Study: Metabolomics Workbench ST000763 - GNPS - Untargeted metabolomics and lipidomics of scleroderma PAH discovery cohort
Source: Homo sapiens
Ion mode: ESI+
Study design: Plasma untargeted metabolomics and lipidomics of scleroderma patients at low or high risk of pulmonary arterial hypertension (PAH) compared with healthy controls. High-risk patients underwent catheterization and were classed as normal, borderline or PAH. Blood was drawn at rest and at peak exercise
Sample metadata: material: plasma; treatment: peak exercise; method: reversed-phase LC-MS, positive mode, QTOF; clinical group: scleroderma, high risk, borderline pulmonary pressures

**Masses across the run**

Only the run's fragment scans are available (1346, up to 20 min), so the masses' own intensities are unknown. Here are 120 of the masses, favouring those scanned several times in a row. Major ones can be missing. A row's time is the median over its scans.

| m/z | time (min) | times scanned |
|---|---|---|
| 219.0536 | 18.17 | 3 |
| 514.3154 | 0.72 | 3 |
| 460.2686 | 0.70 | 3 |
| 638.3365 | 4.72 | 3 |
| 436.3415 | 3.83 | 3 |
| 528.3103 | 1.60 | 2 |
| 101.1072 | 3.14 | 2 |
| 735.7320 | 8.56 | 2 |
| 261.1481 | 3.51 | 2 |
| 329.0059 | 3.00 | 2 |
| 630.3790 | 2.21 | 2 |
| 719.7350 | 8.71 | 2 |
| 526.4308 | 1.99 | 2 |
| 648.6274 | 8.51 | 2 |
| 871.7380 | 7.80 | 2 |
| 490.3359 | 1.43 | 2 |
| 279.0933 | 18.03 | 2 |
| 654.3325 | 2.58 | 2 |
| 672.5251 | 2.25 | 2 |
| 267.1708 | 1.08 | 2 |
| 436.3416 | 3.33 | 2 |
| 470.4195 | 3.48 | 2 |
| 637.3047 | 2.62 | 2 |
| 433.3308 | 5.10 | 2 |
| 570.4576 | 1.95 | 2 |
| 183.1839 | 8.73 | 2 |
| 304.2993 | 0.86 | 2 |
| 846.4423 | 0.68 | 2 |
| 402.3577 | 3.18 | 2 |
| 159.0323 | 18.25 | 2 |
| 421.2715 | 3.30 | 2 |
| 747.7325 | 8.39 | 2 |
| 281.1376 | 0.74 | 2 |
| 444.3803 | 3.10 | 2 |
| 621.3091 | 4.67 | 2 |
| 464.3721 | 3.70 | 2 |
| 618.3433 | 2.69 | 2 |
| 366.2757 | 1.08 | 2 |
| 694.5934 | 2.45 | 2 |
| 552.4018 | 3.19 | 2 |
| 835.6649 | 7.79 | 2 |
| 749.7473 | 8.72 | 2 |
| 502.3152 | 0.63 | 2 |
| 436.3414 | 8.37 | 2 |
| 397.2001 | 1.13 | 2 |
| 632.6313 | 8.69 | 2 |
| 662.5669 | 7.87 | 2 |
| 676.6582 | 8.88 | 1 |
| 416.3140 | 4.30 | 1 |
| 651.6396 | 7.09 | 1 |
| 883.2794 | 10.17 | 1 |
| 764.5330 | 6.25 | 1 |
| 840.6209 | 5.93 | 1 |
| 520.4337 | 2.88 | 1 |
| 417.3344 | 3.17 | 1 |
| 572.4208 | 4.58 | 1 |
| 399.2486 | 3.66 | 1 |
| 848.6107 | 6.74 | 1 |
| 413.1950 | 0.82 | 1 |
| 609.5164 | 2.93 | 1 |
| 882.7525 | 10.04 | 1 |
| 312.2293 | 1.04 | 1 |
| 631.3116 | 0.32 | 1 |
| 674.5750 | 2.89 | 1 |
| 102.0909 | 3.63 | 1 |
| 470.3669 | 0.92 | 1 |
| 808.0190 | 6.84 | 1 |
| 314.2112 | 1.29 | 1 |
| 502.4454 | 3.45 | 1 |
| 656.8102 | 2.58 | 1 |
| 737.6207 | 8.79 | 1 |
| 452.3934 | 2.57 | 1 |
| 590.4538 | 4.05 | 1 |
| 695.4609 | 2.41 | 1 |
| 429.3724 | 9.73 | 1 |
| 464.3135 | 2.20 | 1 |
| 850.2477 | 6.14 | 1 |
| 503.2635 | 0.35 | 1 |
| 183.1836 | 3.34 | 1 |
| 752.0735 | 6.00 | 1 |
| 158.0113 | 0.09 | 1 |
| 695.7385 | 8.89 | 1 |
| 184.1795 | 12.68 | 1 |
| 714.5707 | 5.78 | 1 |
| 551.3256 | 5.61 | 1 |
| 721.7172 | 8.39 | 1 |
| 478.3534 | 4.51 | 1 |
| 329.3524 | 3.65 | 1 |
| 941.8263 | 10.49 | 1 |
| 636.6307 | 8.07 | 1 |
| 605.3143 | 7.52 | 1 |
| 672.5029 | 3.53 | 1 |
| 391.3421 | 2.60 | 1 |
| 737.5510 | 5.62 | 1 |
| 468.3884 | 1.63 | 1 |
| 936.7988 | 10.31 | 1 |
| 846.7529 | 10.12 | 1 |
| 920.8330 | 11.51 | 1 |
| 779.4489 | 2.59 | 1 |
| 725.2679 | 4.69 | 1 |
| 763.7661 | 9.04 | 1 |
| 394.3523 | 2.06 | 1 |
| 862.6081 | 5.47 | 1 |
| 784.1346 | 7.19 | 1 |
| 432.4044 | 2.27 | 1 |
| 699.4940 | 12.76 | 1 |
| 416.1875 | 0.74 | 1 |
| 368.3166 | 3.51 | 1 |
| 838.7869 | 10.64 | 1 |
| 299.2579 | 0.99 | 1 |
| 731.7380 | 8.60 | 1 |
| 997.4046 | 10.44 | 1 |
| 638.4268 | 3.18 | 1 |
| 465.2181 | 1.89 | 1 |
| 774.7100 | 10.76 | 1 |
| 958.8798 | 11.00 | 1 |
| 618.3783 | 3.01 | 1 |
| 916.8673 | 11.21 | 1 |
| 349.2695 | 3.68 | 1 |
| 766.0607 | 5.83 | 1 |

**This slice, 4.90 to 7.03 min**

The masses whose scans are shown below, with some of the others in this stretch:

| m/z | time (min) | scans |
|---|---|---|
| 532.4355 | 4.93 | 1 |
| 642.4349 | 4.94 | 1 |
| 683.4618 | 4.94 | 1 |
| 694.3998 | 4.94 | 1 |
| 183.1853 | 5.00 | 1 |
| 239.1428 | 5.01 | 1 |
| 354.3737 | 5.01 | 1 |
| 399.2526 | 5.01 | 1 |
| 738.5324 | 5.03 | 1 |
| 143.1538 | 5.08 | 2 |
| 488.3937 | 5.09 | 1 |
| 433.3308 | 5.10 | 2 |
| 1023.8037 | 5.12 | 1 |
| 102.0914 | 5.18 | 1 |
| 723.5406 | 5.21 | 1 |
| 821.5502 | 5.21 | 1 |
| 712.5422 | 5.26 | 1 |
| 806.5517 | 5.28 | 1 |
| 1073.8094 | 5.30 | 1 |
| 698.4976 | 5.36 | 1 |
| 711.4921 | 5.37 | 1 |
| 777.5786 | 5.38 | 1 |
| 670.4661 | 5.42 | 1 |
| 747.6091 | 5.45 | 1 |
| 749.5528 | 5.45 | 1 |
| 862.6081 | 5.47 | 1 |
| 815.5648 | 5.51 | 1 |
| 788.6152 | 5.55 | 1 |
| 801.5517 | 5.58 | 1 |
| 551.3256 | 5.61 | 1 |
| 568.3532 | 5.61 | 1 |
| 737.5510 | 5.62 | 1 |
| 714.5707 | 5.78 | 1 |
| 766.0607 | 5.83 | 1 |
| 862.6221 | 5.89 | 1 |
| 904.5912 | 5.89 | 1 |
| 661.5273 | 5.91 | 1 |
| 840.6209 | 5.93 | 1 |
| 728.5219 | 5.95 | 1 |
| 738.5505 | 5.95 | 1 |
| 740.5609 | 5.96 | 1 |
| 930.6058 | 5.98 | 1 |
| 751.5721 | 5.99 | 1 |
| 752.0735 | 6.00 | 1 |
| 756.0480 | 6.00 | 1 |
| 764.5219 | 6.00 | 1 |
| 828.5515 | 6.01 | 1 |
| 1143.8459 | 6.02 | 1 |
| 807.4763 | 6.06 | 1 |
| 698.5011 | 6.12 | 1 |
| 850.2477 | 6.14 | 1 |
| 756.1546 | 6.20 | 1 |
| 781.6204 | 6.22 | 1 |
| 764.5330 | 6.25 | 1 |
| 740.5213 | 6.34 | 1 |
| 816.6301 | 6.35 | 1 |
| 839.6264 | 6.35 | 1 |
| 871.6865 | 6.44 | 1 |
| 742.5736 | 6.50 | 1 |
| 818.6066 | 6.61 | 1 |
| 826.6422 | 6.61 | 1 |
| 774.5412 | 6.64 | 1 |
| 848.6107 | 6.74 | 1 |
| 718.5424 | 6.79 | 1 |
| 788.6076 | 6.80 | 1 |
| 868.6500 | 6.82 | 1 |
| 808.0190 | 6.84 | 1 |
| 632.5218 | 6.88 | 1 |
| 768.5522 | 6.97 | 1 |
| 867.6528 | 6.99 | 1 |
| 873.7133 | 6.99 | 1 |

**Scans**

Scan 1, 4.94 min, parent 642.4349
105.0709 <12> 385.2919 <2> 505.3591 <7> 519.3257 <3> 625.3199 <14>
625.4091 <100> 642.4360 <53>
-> Ion formula probably C38H60NO7+.
Chance of each structure for C38H56O7 [M+NH4]+: CCCCCCCCCCCCCCCC(=O)OCC(O)C1OC(c2ccc(C)cc2)OC2COC(c3ccc(C)cc3)OC21 (in silico) 10% | not listed 90%
Fragment ions: 105.0709 C8H9+ | 625.4091 C38H57O7+ (NH3 lost) | 642.4360 C38H60NO7+ (precursor)

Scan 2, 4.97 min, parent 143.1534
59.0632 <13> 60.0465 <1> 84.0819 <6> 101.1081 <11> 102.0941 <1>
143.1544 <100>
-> C8H19N2+; most likely C8H18N2 as [M+H]+. No structure assigned.

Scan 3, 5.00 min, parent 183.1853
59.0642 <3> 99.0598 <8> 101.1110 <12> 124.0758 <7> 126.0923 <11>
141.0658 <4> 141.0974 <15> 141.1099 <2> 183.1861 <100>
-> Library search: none. No formula scored well.

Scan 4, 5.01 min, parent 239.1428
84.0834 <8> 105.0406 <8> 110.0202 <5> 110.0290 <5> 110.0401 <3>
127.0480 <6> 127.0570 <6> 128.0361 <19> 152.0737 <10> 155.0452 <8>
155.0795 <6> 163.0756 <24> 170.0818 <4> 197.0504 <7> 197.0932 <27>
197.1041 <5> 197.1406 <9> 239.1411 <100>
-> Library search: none. No formula scored well.

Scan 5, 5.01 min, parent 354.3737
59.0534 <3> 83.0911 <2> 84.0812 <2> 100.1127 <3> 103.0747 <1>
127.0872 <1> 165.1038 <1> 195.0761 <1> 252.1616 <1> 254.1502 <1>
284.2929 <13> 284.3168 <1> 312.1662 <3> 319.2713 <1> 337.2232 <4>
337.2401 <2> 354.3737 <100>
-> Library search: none. No formula scored well. Small ions: 127.0872 C6H11N2O+, 100.1127 C6H14N+, 84.0812 C5H10N+.

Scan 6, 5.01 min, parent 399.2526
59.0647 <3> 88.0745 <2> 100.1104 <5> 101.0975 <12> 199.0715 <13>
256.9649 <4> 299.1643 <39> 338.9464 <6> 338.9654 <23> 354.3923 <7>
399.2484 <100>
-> Ion formula probably C18H40O7P+. A better scan would help confirm this.

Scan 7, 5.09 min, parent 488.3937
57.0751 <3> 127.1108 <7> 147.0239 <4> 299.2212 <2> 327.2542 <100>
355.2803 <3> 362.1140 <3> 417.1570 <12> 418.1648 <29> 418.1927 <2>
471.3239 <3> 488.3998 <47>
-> Ion formula probably C27H54NO6+.
Fragment ions: 327.2542 C19H35O4+ | 488.3998 C27H54NO6+ (precursor)

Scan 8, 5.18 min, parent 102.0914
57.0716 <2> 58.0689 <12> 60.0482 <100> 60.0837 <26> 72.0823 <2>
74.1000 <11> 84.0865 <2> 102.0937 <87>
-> Ion formula probably C5H12NO+.

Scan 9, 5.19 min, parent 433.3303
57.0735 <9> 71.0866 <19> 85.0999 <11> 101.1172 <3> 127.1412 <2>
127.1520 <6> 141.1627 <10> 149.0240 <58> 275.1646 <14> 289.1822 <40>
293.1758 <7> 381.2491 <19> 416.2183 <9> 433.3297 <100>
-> Composition C27H45O4+; not identified further. A better scan would help confirm this.

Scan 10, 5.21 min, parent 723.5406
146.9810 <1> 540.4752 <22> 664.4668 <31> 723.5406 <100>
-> A weak lead: SM 34:2;O2, C39H77N2O6P, [M+Na]+.
Fragment ions: 664.4668 C36H68NNaO6P+ (C3H9N lost) | 723.5406 C39H77N2NaO6P+ (precursor)

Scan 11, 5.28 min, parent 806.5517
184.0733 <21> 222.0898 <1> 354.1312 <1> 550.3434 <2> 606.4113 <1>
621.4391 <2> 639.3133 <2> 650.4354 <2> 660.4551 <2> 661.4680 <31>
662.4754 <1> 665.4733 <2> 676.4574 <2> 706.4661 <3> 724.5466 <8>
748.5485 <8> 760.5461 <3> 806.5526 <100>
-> Ion formula probably C42H81NO11P+.
Fragment ions: 184.0733 C5H15NO4P+ | 222.0898 C8H17NO4P+ | 354.1312 C13H25NO8P+ | 662.4754 C35H69NO8P+ | 665.4733 C35H70O9P+ | 676.4574 C35H67NO9P+ | 706.4661 C36H69NO10P+ | 724.5466 C38H79NO9P+ (C4H2O2 lost) | 748.5485 C40H79NO9P+ (C2H2O2 lost) | 760.5461 C41H79NO9P+ (CH2O2 lost) | 806.5526 C42H81NO11P+ (precursor)

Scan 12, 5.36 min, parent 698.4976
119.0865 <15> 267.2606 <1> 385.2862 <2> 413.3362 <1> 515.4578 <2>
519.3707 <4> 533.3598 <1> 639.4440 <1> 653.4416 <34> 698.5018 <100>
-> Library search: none. No formula scored well. Losses from the precursor: C2H7N to 653.4416. Small ions: 119.0865 C9H11+.

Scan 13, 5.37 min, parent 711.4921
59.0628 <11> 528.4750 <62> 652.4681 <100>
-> Ion formula probably C42H67N2O7+. Another ion of the same compound would help confirm this.
Fragment ions: 652.4681 C41H64O6+•

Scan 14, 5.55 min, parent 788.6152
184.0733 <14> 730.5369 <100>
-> A weak lead: PC 36:1, C44H86NO8P, [M+H]+.
Fragment ions: 184.0733 C5H15NO4P+ | 730.5369 C40H77NO8P+ (C4H10 lost)

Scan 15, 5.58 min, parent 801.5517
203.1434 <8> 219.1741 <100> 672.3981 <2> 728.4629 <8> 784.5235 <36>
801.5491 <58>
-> Tentatively Irganox 3114, CC(C)(C)c1cc(Cn2c(=O)n(Cc3cc(C(C)(C)C)c(O)c(C(C)(C)C)c3)c(=O)n(Cc3cc(C(C)(C)C)c(O)c(C(C)(C)C)c3)c2=O)cc(C(C)(C)C)c1O (C48H69N3O6, [M+NH4]+). Class: Benzene and substituted derivatives.
Chance of each structure for C48H69N3O6 [M+NH4]+: Irganox 3114, CC(C)(C)c1cc(Cn2c(=O)n(Cc3cc(C(C)(C)C)c(O)c(C(C)(C)C)c3)c(=O)n(Cc3cc(C(C)(C)C)c(O)c(C(C)(C)C)c3)c2=O)cc(C(C)(C)C)c1O 66% | not listed 34%
Fragment ions: 203.1434 C14H19O+ | 219.1741 C15H23O+ | 728.4629 C44H62N3O6+ (C4H11N lost) | 784.5235 C48H70N3O6+ (NH3 lost) | 801.5491 C48H73N4O6+ (precursor)

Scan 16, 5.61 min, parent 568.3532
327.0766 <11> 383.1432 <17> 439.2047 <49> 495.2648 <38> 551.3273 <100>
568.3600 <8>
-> C34H51NO4P+; most likely C34H47O4P as [M+NH4]+. No structure assigned.
Chance of each structure for C34H47O4P [M+NH4]+: bis(2,4-ditert-butylphenyl) phenyl phosphate, CC(C)(C)c1ccc(OP(=O)(Oc2ccccc2)Oc2ccc(C(C)(C)C)cc2C(C)(C)C)c(C(C)(C)C)c1 22% | CC(C)(C)c1ccc(OP(=O)(Oc2ccc(C(C)(C)C)cc2)Oc2ccc(C(C)(C)C)cc2C(C)(C)C)cc1 (in silico) 12% | not listed 66%
Fragment ions: 327.0766 C18H16O4P+ | 383.1432 C22H24O4P+ | 439.2047 C26H32O4P+ | 495.2648 C30H40O4P+ (C4H11N lost) | 551.3273 C34H48O4P+ (NH3 lost) | 568.3600 C34H51NO4P+ (precursor)

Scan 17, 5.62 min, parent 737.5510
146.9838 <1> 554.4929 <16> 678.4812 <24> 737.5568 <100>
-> C40H79N2NaO6P+; most likely C40H79N2O6P as [M+Na]+. No structure assigned.
Fragment ions: 678.4812 C37H70NNaO6P+ (C3H9N lost) | 737.5568 C40H79N2NaO6P+ (precursor)

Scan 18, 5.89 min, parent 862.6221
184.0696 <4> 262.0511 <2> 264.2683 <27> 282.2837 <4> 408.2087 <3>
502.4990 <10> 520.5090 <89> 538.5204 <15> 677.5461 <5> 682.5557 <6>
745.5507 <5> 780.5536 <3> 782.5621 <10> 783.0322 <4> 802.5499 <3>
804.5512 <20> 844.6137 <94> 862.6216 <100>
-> A weak lead: Hex2Cer 34:1;O2, C46H87NO13, [M+H]+.
Fragment ions: 264.2683 C18H34N+ | 502.4990 C34H64NO+ | 520.5090 C34H66NO2+ | 538.5204 C34H68NO3+ | 782.5621 C40H80NO13+ (C6H8 lost) | 804.5512 C42H78NO13+ (C4H10 lost) | 844.6137 C46H86NO12+ (H2O lost) | 862.6216 C46H88NO13+ (precursor)

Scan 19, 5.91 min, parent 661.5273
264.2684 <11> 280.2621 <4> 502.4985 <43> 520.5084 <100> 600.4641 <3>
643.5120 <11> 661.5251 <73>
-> Probably PE-Cer 34:1;O2, C36H73N2O6P, as [M+H]+.
Fragment ions: 264.2684 C18H34N+ | 502.4985 C34H64NO+ | 520.5084 C34H66NO2+ | 661.5251 C36H74N2O6P+ (precursor)

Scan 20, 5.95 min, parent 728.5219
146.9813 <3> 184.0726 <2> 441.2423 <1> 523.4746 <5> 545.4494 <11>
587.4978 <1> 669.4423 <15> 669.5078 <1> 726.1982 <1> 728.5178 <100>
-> Ion formula probably C38H76NNaO8P+. Class: Glycerophospholipids.
Fragment ions: 146.9813 C2H5NaO4P+ | 523.4746 C33H63O4+ | 728.5178 C38H76NNaO8P+ (precursor)

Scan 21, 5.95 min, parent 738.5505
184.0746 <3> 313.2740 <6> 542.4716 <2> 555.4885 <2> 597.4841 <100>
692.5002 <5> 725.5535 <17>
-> Probably HexCer 34:1;O3, C40H77NO9, as [M+Na]+. Another ion of the same compound would help confirm this.
Fragment ions: 313.2740 C19H37O3+

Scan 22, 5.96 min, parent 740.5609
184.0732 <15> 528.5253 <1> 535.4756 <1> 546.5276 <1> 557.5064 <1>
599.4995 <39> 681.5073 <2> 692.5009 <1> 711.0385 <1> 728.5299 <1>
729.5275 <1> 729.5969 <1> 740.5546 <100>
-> Ion formula probably C42H79NO7P+. A better scan would help confirm this.

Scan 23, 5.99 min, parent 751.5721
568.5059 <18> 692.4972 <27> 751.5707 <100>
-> Lipid SM 36:2;O2 (C41H81N2O6P, [M+Na]+); chains and positions are not fixed.
Fragment ions: 568.5059 C36H67NNaO2+ | 692.4972 C38H72NNaO6P+ (C3H9N lost) | 751.5707 C41H81N2NaO6P+ (precursor)

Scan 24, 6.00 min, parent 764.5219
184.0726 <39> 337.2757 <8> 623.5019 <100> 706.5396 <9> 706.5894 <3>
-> Composition C43H75NO8P+; not identified further.

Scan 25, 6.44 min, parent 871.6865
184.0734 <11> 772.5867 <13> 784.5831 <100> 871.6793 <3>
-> Ion formula probably C49H96N2O8P+.
Fragment ions: 184.0734 C5H15NO4P+ | 772.5867 C43H83NO8P+ (C6H13N lost) | 784.5831 C44H83NO8P+ (C5H13N lost)

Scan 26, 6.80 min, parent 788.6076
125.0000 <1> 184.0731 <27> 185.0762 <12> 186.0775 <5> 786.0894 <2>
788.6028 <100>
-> Composition C44H85NO8P+; not identified further. Class: Glycerophospholipids. The selected precursor is its M+2 isotope peak.

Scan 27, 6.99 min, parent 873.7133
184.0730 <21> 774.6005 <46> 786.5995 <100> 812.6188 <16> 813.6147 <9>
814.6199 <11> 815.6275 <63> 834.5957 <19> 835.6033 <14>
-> Ion formula probably C49H97N2O10+.

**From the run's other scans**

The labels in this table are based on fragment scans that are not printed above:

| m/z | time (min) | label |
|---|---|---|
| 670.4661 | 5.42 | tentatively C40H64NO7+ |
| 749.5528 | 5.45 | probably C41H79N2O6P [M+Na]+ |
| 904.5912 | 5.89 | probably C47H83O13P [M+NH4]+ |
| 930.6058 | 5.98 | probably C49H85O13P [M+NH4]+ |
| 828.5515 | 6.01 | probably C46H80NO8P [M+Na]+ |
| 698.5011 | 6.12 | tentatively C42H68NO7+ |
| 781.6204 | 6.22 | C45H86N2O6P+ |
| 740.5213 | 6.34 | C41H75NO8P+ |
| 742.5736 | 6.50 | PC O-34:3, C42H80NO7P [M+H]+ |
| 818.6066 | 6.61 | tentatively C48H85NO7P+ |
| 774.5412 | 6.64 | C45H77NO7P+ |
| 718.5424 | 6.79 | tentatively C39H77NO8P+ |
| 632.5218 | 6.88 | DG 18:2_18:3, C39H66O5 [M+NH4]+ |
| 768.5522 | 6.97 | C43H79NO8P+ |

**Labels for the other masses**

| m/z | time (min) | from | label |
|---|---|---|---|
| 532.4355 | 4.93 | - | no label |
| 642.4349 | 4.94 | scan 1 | tentatively C38H60NO7+ |
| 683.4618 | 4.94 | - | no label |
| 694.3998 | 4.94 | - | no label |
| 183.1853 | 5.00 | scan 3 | no label |
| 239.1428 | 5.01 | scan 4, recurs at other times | no label (perhaps background, or a peak's tail) |
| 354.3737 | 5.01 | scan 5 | no label |
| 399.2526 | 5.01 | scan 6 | tentatively C18H40O7P+ |
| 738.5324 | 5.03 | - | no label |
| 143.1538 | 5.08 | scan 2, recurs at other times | probably C8H18N2 [M+H]+ (perhaps background, or a peak's tail) |
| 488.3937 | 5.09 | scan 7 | tentatively C27H54NO6+ |
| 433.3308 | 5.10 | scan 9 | probably C27H45O4+ |
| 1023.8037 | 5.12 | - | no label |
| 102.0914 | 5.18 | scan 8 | tentatively C5H12NO+ |
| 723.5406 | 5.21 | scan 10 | tentatively SM 34:2;O2, C39H77N2O6P [M+Na]+ |
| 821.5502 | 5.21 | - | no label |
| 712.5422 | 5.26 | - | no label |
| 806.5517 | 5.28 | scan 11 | tentatively C42H81NO11P+ |
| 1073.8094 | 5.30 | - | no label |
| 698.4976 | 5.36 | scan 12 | no label |
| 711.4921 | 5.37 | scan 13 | tentatively C42H67N2O7+ |
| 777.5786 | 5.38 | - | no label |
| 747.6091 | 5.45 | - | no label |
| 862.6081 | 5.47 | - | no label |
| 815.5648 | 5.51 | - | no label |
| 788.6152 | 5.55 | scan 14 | tentatively PC 36:1, C44H86NO8P [M+H]+ |
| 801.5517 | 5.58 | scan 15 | tentatively Irganox 3114, C48H69N3O6 [M+NH4]+, usually a lab contaminant |
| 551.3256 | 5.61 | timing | probably [M+H]+ of the molecule that gives 568.3532 (C34H47O4P) |
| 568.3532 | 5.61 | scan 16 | probably C34H47O4P [M+NH4]+ |
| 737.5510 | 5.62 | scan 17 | probably C40H79N2O6P [M+Na]+ |
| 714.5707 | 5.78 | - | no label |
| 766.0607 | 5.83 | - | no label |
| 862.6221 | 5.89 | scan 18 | tentatively Hex2Cer 34:1;O2, C46H87NO13 [M+H]+ |
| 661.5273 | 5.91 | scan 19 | likely PE-Cer 34:1;O2, C36H73N2O6P [M+H]+ |
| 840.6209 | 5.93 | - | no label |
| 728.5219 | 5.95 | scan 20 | tentatively C38H76NNaO8P+ |
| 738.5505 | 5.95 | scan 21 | likely HexCer 34:1;O3, C40H77NO9 [M+Na]+ |
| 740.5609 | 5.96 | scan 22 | tentatively C42H79NO7P+ |
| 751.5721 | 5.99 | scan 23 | SM 36:2;O2, C41H81N2O6P [M+Na]+ |
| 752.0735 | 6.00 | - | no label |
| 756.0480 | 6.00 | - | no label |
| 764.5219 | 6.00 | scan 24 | probably C43H75NO8P+ |
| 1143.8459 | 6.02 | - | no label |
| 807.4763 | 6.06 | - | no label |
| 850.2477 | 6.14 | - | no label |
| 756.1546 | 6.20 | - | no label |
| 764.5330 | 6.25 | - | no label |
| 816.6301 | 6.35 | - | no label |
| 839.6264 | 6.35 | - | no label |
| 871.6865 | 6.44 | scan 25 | tentatively C49H96N2O8P+ |
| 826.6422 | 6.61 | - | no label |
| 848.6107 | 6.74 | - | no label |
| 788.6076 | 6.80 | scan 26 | perhaps an isotope peak of C44H85NO8P+ |
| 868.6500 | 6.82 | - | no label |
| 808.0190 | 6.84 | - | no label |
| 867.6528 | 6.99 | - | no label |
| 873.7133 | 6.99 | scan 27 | tentatively C49H97N2O10+ |

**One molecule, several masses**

- At 5.61 min, 2 masses probably come from one molecule, C34H47O4P: 568.3532 [M+NH4]+ and 551.3256 [M+H]+.